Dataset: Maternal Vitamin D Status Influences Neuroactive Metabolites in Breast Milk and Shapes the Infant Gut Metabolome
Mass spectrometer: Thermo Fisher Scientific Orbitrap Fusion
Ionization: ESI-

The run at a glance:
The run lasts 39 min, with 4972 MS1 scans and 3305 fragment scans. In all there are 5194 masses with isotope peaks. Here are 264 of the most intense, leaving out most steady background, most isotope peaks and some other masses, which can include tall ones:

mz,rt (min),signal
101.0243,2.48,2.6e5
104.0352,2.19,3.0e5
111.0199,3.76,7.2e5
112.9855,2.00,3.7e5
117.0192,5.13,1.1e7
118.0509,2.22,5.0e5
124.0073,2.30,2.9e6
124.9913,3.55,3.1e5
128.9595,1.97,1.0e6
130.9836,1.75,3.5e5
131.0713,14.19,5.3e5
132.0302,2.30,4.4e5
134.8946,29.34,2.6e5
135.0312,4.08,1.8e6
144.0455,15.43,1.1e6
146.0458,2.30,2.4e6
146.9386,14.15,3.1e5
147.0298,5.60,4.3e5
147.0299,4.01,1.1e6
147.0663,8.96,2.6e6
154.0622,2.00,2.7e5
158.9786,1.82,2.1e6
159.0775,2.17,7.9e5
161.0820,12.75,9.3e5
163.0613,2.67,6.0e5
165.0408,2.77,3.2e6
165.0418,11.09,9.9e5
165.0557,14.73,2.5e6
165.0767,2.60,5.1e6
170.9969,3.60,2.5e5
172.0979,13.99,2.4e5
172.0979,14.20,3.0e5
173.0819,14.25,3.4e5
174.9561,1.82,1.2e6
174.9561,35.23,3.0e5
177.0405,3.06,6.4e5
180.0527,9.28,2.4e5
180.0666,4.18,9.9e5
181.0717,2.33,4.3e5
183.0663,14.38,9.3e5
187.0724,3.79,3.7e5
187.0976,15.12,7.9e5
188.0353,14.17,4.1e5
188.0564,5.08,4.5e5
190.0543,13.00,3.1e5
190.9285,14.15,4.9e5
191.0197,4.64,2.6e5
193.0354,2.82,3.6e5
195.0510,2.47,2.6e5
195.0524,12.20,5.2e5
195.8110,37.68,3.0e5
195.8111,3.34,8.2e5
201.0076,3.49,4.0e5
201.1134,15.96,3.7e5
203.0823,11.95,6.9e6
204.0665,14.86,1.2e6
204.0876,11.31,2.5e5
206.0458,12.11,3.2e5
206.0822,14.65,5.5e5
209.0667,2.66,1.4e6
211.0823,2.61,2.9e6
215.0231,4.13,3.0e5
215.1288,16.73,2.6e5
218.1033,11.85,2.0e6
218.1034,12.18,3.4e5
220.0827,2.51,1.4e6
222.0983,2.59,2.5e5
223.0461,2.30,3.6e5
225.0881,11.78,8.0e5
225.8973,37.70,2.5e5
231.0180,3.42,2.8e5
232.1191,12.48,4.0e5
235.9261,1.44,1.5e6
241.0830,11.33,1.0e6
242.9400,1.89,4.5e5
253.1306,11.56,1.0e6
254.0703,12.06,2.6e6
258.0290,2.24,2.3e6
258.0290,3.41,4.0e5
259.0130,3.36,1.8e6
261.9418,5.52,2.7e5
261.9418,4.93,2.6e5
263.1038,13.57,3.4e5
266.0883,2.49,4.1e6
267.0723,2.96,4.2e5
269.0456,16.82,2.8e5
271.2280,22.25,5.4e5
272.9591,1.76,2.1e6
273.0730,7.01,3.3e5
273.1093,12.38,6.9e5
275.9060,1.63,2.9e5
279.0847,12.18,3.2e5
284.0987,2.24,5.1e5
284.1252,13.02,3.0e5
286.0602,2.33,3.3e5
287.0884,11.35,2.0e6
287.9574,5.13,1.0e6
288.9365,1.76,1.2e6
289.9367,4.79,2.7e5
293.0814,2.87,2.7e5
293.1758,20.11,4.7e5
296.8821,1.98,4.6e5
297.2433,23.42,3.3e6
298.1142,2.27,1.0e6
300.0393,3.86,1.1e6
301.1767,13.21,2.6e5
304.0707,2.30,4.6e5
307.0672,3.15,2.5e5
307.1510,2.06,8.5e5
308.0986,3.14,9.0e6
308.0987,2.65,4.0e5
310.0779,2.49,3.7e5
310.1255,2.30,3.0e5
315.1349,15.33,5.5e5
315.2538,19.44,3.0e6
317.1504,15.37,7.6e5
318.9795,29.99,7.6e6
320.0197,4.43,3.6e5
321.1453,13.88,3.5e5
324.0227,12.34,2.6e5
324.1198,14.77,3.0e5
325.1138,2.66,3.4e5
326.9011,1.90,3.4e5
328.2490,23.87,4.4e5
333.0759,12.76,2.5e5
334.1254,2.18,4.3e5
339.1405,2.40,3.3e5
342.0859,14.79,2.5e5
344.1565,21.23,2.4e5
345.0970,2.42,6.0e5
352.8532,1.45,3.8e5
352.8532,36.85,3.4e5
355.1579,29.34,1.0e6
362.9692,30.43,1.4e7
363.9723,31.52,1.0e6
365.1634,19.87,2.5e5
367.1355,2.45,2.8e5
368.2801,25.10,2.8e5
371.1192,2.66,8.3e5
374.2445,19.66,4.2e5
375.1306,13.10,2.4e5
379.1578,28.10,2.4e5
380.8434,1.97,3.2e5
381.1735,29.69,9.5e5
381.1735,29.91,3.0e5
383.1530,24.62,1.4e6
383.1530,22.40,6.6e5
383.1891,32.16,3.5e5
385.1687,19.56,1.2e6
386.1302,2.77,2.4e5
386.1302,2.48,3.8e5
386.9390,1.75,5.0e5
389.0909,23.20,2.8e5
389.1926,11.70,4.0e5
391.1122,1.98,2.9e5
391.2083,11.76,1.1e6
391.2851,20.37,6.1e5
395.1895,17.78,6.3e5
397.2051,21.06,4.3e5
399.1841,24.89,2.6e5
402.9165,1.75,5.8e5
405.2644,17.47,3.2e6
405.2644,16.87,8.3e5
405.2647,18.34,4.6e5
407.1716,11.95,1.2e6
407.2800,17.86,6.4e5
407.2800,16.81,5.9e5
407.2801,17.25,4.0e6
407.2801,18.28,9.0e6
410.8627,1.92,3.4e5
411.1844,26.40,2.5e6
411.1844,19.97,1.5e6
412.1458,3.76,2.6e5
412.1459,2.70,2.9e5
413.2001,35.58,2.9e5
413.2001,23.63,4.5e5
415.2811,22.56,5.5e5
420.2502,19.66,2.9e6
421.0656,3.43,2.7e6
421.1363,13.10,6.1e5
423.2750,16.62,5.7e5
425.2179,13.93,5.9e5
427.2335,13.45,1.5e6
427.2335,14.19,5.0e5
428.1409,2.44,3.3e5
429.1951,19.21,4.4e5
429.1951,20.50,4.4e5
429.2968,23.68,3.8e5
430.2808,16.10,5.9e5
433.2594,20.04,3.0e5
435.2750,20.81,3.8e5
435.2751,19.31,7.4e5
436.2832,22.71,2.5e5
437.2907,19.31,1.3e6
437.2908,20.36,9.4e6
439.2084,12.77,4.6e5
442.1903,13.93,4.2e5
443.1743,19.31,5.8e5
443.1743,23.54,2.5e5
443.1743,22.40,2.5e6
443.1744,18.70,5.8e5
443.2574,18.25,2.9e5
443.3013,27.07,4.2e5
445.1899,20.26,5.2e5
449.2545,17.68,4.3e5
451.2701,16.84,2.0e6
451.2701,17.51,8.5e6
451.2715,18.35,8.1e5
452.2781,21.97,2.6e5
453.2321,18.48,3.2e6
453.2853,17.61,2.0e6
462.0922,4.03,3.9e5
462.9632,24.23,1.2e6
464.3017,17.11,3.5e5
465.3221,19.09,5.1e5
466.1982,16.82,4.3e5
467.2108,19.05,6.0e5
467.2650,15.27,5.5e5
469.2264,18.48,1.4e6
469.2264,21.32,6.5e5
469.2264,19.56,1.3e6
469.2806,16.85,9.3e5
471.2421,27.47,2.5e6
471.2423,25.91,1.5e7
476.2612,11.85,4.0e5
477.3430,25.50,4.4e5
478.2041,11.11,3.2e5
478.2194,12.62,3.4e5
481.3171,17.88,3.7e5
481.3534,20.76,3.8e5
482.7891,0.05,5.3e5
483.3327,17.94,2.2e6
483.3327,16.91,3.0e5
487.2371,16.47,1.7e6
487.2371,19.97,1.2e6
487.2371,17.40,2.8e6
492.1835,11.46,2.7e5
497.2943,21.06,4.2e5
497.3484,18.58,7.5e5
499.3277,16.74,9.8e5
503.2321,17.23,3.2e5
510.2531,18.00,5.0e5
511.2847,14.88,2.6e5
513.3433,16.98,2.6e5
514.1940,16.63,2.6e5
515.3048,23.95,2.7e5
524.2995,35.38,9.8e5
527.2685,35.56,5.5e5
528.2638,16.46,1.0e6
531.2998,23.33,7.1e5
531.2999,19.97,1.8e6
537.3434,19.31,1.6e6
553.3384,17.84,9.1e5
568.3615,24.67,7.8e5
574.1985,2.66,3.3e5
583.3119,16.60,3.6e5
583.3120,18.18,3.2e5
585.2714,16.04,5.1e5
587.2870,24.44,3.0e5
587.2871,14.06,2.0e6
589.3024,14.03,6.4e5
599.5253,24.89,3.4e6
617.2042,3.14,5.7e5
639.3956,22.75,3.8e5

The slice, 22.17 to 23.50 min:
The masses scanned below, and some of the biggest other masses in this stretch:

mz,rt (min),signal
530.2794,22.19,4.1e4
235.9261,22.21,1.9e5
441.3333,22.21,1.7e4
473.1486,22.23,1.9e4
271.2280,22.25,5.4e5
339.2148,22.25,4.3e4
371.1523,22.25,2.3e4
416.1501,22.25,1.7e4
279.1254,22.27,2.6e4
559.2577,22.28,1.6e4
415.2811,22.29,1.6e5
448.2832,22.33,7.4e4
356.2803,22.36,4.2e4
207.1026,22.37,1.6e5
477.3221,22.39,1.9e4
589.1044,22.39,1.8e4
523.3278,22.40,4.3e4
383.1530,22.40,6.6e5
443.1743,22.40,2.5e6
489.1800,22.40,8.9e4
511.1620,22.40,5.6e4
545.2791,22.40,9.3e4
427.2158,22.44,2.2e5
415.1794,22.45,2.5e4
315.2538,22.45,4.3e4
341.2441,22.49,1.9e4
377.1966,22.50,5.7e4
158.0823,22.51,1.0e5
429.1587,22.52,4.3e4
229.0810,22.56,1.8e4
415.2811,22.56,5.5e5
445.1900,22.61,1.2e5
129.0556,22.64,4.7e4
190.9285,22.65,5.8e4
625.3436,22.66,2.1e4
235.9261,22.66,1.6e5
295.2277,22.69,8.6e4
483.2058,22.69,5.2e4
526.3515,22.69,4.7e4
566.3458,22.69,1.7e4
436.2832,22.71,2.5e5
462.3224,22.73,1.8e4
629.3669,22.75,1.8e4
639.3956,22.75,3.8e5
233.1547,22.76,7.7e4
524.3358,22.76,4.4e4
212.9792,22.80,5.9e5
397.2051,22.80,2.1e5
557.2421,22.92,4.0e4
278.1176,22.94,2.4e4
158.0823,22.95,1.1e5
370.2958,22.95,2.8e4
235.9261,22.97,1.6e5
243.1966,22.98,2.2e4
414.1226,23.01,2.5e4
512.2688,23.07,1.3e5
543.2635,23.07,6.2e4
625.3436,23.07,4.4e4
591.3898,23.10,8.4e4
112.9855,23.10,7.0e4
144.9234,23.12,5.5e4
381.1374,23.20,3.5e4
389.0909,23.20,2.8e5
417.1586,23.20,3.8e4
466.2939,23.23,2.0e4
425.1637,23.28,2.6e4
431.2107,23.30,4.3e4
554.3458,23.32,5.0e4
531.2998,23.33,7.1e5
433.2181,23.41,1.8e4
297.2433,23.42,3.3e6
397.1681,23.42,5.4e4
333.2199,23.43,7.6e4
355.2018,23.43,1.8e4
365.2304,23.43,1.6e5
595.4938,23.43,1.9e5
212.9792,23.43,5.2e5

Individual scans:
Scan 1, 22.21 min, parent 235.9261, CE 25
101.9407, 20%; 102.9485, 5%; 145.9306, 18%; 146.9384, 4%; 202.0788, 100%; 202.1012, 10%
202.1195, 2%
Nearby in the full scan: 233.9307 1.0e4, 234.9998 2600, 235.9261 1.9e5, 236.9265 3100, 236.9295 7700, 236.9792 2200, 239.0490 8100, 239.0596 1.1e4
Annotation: Likely inorganic or metal-containing ion.

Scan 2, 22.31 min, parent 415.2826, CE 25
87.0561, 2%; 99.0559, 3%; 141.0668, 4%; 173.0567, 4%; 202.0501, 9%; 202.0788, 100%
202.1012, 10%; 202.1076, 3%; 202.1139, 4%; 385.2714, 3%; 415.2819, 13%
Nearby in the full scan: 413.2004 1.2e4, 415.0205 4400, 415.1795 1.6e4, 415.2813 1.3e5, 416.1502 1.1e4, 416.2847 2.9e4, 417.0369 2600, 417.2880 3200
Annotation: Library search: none. Formula: undetermined.

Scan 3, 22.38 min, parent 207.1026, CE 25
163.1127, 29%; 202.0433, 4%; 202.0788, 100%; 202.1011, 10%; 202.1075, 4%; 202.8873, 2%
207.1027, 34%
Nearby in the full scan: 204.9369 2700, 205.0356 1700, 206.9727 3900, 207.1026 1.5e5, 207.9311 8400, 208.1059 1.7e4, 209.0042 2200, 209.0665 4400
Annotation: Likely formula C12H16O3 ([M-H]-, ion C12H15O3-). Much of the strong signal is not assigned to this ion.

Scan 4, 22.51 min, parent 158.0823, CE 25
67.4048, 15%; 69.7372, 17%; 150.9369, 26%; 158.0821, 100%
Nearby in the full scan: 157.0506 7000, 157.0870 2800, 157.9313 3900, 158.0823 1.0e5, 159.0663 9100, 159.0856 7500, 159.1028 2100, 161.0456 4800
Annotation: Ion formula C7H12NO3-; adduct and structure open. This scan alone may not settle the call.

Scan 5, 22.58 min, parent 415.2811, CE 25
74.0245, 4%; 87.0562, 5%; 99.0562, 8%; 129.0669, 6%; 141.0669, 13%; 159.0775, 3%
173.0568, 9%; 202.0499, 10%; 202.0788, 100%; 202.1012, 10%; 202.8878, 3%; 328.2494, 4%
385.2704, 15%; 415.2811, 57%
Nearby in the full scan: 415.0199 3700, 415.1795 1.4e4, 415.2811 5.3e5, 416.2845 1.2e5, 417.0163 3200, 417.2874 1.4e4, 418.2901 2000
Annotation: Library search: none. Formula: undetermined. Losses from the precursor: CH2O to 385.2704.

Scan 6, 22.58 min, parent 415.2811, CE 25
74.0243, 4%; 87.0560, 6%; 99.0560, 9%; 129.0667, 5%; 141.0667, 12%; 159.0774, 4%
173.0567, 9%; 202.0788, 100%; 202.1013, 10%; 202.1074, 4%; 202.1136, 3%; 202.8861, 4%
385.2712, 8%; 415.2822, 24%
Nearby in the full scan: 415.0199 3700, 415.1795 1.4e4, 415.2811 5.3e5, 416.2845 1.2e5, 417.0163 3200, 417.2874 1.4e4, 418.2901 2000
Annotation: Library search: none. Formula: undetermined.

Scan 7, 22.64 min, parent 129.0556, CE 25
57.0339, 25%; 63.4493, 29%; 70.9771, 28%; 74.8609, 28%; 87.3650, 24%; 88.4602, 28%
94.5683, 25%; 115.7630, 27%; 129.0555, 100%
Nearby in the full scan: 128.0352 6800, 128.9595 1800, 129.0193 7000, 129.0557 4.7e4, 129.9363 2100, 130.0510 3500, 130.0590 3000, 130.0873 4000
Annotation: Likely formula C6H10O3 ([M-H]-, ion C6H9O3-). Much of the strong signal is not assigned to this ion.

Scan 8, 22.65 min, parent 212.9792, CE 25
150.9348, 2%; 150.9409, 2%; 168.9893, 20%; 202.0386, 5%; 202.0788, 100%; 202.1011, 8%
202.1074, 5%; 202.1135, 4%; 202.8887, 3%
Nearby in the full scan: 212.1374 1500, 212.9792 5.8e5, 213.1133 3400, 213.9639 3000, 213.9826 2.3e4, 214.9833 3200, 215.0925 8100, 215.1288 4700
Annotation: Ion formula C4F7O2-; adduct and structure open. Much of the strong signal is not assigned to this ion.

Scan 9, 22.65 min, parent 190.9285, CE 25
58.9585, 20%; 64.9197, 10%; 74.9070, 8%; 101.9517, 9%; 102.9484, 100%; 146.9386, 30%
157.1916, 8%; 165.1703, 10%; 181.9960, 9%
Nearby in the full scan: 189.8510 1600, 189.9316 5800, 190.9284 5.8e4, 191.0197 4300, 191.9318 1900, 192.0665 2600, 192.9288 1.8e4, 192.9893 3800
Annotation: Likely inorganic or metal-containing ion.

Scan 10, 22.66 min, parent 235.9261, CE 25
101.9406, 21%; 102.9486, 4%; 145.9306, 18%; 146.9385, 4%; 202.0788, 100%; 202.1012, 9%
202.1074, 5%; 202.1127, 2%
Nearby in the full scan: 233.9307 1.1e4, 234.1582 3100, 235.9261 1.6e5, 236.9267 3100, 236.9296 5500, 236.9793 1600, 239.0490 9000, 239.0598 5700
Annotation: Likely inorganic or metal-containing ion.

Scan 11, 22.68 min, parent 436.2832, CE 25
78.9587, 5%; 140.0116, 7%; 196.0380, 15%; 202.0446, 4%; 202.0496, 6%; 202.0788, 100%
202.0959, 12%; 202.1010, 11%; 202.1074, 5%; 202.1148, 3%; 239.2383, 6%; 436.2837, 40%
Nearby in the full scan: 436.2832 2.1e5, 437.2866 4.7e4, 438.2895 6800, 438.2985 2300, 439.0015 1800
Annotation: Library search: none. Tentative formulas, best first: C21H43NO6P-, score 0.94. The first would be C21H44NO6P as [M-H]-. Under C21H43NO6P-: fragment formulas: 239.2383 C16H31O-, 196.0380 C5H11NO5P-, 140.0116 C2H7NO4P-, 78.9587 O3P-.

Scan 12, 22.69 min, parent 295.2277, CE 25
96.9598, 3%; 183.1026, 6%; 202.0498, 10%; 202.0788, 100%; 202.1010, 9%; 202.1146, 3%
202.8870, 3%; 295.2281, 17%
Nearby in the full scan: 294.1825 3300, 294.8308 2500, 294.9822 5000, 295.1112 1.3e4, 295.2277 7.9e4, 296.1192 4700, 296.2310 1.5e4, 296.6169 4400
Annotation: Best ion formula, uncertain: C18H31O3-. Much of the strong signal is not assigned to this ion.

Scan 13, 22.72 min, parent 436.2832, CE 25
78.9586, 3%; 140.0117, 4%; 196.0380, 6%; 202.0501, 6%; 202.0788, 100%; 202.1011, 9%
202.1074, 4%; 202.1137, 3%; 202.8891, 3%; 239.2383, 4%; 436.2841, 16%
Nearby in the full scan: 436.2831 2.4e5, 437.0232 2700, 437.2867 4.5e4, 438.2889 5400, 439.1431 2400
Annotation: C21H43NO6P- fits the precursor's mass; [M-H]- of C21H44NO6P. Structure not assigned.
Peaks:
  436.2841 = C21H43NO6P- precursor
  239.2383 = C16H31O- (loss of C5H12NO5P)
  196.0380 = C5H11NO5P-
  140.0117 = C2H7NO4P-

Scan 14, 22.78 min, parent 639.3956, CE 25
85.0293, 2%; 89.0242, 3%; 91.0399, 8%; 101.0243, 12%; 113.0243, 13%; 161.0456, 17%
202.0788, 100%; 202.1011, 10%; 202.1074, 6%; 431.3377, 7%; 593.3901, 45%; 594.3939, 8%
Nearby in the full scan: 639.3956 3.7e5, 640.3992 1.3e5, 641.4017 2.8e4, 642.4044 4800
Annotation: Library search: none. Formula: undetermined.

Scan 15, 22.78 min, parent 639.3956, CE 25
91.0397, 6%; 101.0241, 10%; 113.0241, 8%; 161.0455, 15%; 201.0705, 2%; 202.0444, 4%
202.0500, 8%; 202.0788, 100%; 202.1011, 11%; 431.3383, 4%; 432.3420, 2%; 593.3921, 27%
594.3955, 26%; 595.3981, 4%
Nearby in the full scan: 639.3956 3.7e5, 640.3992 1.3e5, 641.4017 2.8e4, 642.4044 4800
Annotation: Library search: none. Formula: undetermined.

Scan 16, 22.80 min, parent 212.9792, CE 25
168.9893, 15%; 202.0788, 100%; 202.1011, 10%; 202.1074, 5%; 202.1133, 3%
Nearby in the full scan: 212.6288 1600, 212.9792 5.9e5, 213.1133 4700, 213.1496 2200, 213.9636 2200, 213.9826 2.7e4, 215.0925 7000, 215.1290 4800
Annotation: Ion formula C4F7O2-; adduct and structure open. Much of the strong signal is not assigned to this ion.

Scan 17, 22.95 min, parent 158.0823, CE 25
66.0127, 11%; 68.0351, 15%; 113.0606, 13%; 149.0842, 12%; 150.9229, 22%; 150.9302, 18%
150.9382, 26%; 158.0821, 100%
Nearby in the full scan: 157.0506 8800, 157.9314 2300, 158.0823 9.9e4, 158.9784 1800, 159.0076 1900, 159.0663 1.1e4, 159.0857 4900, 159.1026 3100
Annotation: Ion formula C7H12NO3-; adduct and structure open. This scan alone may not settle the call.

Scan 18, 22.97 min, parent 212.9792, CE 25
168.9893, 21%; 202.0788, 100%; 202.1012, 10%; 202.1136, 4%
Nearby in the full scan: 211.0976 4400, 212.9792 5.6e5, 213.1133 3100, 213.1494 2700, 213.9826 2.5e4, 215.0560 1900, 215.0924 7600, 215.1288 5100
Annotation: Ion formula C4F7O2-; adduct and structure open. Much of the strong signal is not assigned to this ion.

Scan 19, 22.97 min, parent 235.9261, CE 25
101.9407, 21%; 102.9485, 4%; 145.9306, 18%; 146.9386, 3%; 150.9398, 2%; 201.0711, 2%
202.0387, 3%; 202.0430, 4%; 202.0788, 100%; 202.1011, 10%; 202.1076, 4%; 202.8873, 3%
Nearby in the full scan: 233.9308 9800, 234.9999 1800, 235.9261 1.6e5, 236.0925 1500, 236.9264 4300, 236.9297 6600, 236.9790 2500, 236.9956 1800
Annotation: Likely inorganic or metal-containing ion.

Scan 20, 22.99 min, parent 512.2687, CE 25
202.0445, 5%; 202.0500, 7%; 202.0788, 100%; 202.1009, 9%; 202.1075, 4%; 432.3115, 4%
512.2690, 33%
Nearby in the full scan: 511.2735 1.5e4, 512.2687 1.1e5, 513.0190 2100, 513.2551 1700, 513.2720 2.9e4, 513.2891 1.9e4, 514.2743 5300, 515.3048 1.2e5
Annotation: Formula only (level 4): C24H37F2N5O5, [M-H]-.
Peaks:
  512.2690 = C24H36F2N5O5- precursor
  202.0500 = C11H8NO3-

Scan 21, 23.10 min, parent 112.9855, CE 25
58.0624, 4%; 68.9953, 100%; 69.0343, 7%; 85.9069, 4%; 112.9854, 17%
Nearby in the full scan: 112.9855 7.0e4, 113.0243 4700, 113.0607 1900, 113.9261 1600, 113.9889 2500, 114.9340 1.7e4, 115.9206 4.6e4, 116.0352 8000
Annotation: Tentatively Trifluoroacetic acid, O=C(O)C(F)(F)F (C2HF3O2, [M-H]-). Class: Carboxylic acids and derivatives.
Possible structures for C2HF3O2 [M-H]- (probability):
  60% Trifluoroacetic acid, O=C(O)C(F)(F)F
  7% 2,2-difluoro-2-hydroxyacetyl fluoride, O=C(F)C(O)(F)F
  4% 3,3,4-trifluorodioxetane, FC1OOC1(F)F
  29% something else
Peaks:
  112.9854 = C2F3O2- precursor
  68.9953 = CF3- (loss of CO2)

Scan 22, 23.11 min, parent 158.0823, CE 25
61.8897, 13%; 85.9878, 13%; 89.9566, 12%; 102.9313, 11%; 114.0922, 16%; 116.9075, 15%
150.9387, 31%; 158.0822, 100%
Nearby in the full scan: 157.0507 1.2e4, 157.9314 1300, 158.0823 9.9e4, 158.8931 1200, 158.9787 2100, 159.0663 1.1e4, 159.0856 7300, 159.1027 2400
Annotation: Best ion formula, uncertain: C7H12NO3-.

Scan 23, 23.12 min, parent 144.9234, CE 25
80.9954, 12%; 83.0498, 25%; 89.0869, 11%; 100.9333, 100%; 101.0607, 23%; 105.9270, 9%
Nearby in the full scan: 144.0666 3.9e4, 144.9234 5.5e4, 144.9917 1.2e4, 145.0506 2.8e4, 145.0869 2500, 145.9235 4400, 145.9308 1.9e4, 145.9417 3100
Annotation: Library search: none. Formula: undetermined. Losses from the precursor: CO2 to 100.9333.

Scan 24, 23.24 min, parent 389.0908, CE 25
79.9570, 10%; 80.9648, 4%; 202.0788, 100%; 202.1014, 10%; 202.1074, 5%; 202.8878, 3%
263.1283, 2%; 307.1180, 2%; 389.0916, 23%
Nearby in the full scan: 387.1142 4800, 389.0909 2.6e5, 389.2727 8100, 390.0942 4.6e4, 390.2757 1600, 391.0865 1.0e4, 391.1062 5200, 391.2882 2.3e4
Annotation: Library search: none. Tentative formulas, best first: C16H21O9S-, score 0.38.

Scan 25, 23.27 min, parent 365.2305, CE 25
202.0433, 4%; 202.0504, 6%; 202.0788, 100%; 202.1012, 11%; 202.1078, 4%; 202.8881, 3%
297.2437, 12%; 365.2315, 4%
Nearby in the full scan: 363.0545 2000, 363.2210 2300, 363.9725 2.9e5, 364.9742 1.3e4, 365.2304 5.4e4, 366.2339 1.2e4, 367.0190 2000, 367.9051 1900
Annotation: Best ion formula, uncertain: C19H34NaO5-. Another ion of the same compound would help confirm this. Much of the strong signal is not assigned to this ion.

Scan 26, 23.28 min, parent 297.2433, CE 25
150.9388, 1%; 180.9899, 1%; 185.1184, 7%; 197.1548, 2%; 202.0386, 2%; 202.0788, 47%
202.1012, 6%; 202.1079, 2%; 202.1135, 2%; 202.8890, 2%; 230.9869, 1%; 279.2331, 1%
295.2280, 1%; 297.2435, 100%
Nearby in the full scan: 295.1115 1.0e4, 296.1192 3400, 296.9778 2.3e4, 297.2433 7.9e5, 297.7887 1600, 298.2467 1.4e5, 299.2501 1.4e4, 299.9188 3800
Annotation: Likely formula C18H34O3 ([M-H]-, ion C18H33O3-).

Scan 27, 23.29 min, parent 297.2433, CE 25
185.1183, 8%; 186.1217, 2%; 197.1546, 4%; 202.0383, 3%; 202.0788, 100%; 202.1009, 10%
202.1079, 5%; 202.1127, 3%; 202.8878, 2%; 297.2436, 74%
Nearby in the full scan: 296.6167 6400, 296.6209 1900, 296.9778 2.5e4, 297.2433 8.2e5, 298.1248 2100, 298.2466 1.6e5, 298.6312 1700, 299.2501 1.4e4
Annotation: Likely formula C18H34O3 ([M-H]-, ion C18H33O3-). Much of the strong signal is not assigned to this ion.

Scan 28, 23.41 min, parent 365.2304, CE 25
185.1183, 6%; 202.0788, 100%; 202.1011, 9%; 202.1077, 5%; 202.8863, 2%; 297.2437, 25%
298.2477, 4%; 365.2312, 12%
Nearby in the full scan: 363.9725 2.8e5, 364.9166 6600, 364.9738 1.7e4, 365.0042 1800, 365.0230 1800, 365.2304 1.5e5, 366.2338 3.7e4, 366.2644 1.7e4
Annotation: Comes out with scan 26, and together they fit one molecule, C18H34O3, as [M-H]- there and [M-H+HCOONa]- here. So this ion is probably C19H34NaO5-.

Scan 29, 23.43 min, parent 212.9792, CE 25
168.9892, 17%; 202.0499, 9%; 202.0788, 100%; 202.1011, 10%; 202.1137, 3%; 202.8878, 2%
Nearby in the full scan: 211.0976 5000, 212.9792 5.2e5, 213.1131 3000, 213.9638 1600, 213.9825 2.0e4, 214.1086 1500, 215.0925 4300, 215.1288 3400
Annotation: Ion formula C4F7O2-; adduct and structure open. Much of the strong signal is not assigned to this ion.

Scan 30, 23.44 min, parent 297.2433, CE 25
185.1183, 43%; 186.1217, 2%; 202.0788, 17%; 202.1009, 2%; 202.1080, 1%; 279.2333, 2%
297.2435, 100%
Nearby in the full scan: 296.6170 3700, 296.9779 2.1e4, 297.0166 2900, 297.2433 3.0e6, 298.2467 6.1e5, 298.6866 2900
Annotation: Tentatively the lipid FA 18:1;O (C18H34O3, [M-H]-).
Peaks:
  297.2435 = C18H33O3- precursor
  185.1183 = C10H17O3- (loss of C8H16)

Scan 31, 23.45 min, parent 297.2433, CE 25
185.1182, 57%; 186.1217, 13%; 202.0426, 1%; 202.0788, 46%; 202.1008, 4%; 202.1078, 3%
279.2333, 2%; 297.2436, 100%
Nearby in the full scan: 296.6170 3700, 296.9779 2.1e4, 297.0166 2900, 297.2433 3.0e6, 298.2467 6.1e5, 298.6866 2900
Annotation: Likely formula C18H34O3 ([M-H]-, ion C18H33O3-).

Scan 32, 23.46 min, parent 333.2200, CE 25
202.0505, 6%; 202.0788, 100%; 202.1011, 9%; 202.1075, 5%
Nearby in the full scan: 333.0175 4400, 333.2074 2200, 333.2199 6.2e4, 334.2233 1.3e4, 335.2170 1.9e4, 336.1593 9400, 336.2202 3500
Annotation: Comes out with scan 30, and the two masses fit one molecule, C18H34O3, as [M-H]- there and [M+Cl]- here. The ion is then C18H34ClO3-.

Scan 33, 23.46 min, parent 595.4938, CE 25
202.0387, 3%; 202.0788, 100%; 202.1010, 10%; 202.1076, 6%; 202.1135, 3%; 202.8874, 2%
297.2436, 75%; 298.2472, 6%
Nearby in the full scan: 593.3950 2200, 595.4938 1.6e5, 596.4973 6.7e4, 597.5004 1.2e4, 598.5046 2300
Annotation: Comes out with scan 30, and the two masses fit one molecule, C18H34O3, as [M-H]- there and [2M-H]- here. The ion is then C36H67O6-.

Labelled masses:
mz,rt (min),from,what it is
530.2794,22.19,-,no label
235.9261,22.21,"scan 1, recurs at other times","probably an inorganic or metal-containing ion (perhaps background, or a peak's tail)"
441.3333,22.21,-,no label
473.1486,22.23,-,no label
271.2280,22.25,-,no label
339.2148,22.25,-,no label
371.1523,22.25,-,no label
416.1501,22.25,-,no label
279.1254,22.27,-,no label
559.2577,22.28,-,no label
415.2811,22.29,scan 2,no label
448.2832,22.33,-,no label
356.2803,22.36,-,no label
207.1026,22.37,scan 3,probably C12H16O3 [M-H]- (the spectrum may be mixed)
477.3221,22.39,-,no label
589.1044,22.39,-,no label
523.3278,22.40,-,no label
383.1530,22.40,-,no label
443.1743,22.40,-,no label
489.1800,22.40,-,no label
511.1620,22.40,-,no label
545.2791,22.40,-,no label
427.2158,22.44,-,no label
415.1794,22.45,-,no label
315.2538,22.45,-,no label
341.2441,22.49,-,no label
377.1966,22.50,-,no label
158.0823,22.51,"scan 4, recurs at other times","probably C7H12NO3- (perhaps background, or a peak's tail)"
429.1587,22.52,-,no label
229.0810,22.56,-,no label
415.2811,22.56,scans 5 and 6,no label
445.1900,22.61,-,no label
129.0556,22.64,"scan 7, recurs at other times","probably C6H10O3 [M-H]- (the spectrum may be mixed) (perhaps background, or a peak's tail)"
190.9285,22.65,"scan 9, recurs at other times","probably an inorganic or metal-containing ion (perhaps background, or a peak's tail)"
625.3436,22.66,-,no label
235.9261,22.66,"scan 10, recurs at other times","probably an inorganic or metal-containing ion (perhaps background, or a peak's tail)"
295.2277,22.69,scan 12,tentatively C18H31O3- (the spectrum may be mixed)
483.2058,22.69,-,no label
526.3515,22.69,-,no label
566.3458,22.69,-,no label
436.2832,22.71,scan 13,probably C21H44NO6P [M-H]-
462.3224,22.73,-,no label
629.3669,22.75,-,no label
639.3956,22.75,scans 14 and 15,no label
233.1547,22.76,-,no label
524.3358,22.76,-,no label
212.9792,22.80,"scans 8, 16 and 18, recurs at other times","probably C4F7O2- (the spectrum may be mixed) (perhaps background, or a peak's tail)"
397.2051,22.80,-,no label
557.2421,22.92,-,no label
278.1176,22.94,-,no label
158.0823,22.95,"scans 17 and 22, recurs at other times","probably C7H12NO3- (perhaps background, or a peak's tail)"
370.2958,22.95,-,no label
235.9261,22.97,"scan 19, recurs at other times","probably an inorganic or metal-containing ion (perhaps background, or a peak's tail)"
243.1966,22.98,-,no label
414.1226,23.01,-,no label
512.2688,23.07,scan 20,probably C24H37F2N5O5 [M-H]-
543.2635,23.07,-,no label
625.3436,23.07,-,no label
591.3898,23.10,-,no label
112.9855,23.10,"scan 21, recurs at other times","tentatively Trifluoroacetic acid, C2HF3O2 [M-H]-, usually a lab contaminant (perhaps background, or a peak's tail)"
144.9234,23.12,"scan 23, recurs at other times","no label (perhaps background, or a peak's tail)"
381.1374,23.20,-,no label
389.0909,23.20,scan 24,no label
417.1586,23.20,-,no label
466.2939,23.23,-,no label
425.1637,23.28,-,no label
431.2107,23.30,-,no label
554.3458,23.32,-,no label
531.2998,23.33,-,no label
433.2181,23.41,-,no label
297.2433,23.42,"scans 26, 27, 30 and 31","tentatively FA 18:1;O, C18H34O3 [M-H]-"
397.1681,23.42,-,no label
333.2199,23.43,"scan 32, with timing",probably [M+Cl]- of the molecule that gives 297.2433 (tentatively FA 18:1;O)
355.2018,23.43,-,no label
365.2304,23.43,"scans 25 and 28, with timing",probably [M-H+HCOONa]- of the molecule that gives 297.2433 (tentatively FA 18:1;O)
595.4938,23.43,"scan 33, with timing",probably [2M-H]- of the molecule that gives 297.2433 (tentatively FA 18:1;O)
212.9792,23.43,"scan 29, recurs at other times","probably C4F7O2- (the spectrum may be mixed) (perhaps background, or a peak's tail)"

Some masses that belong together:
- At 23.42 min, 4 masses probably come from one molecule, tentatively FA 18:1;O (C18H34O3): 297.2433 [M-H]-, 333.2199 [M+Cl]-, 365.2304 [M-H+HCOONa]- and 595.4938 [2M-H]-.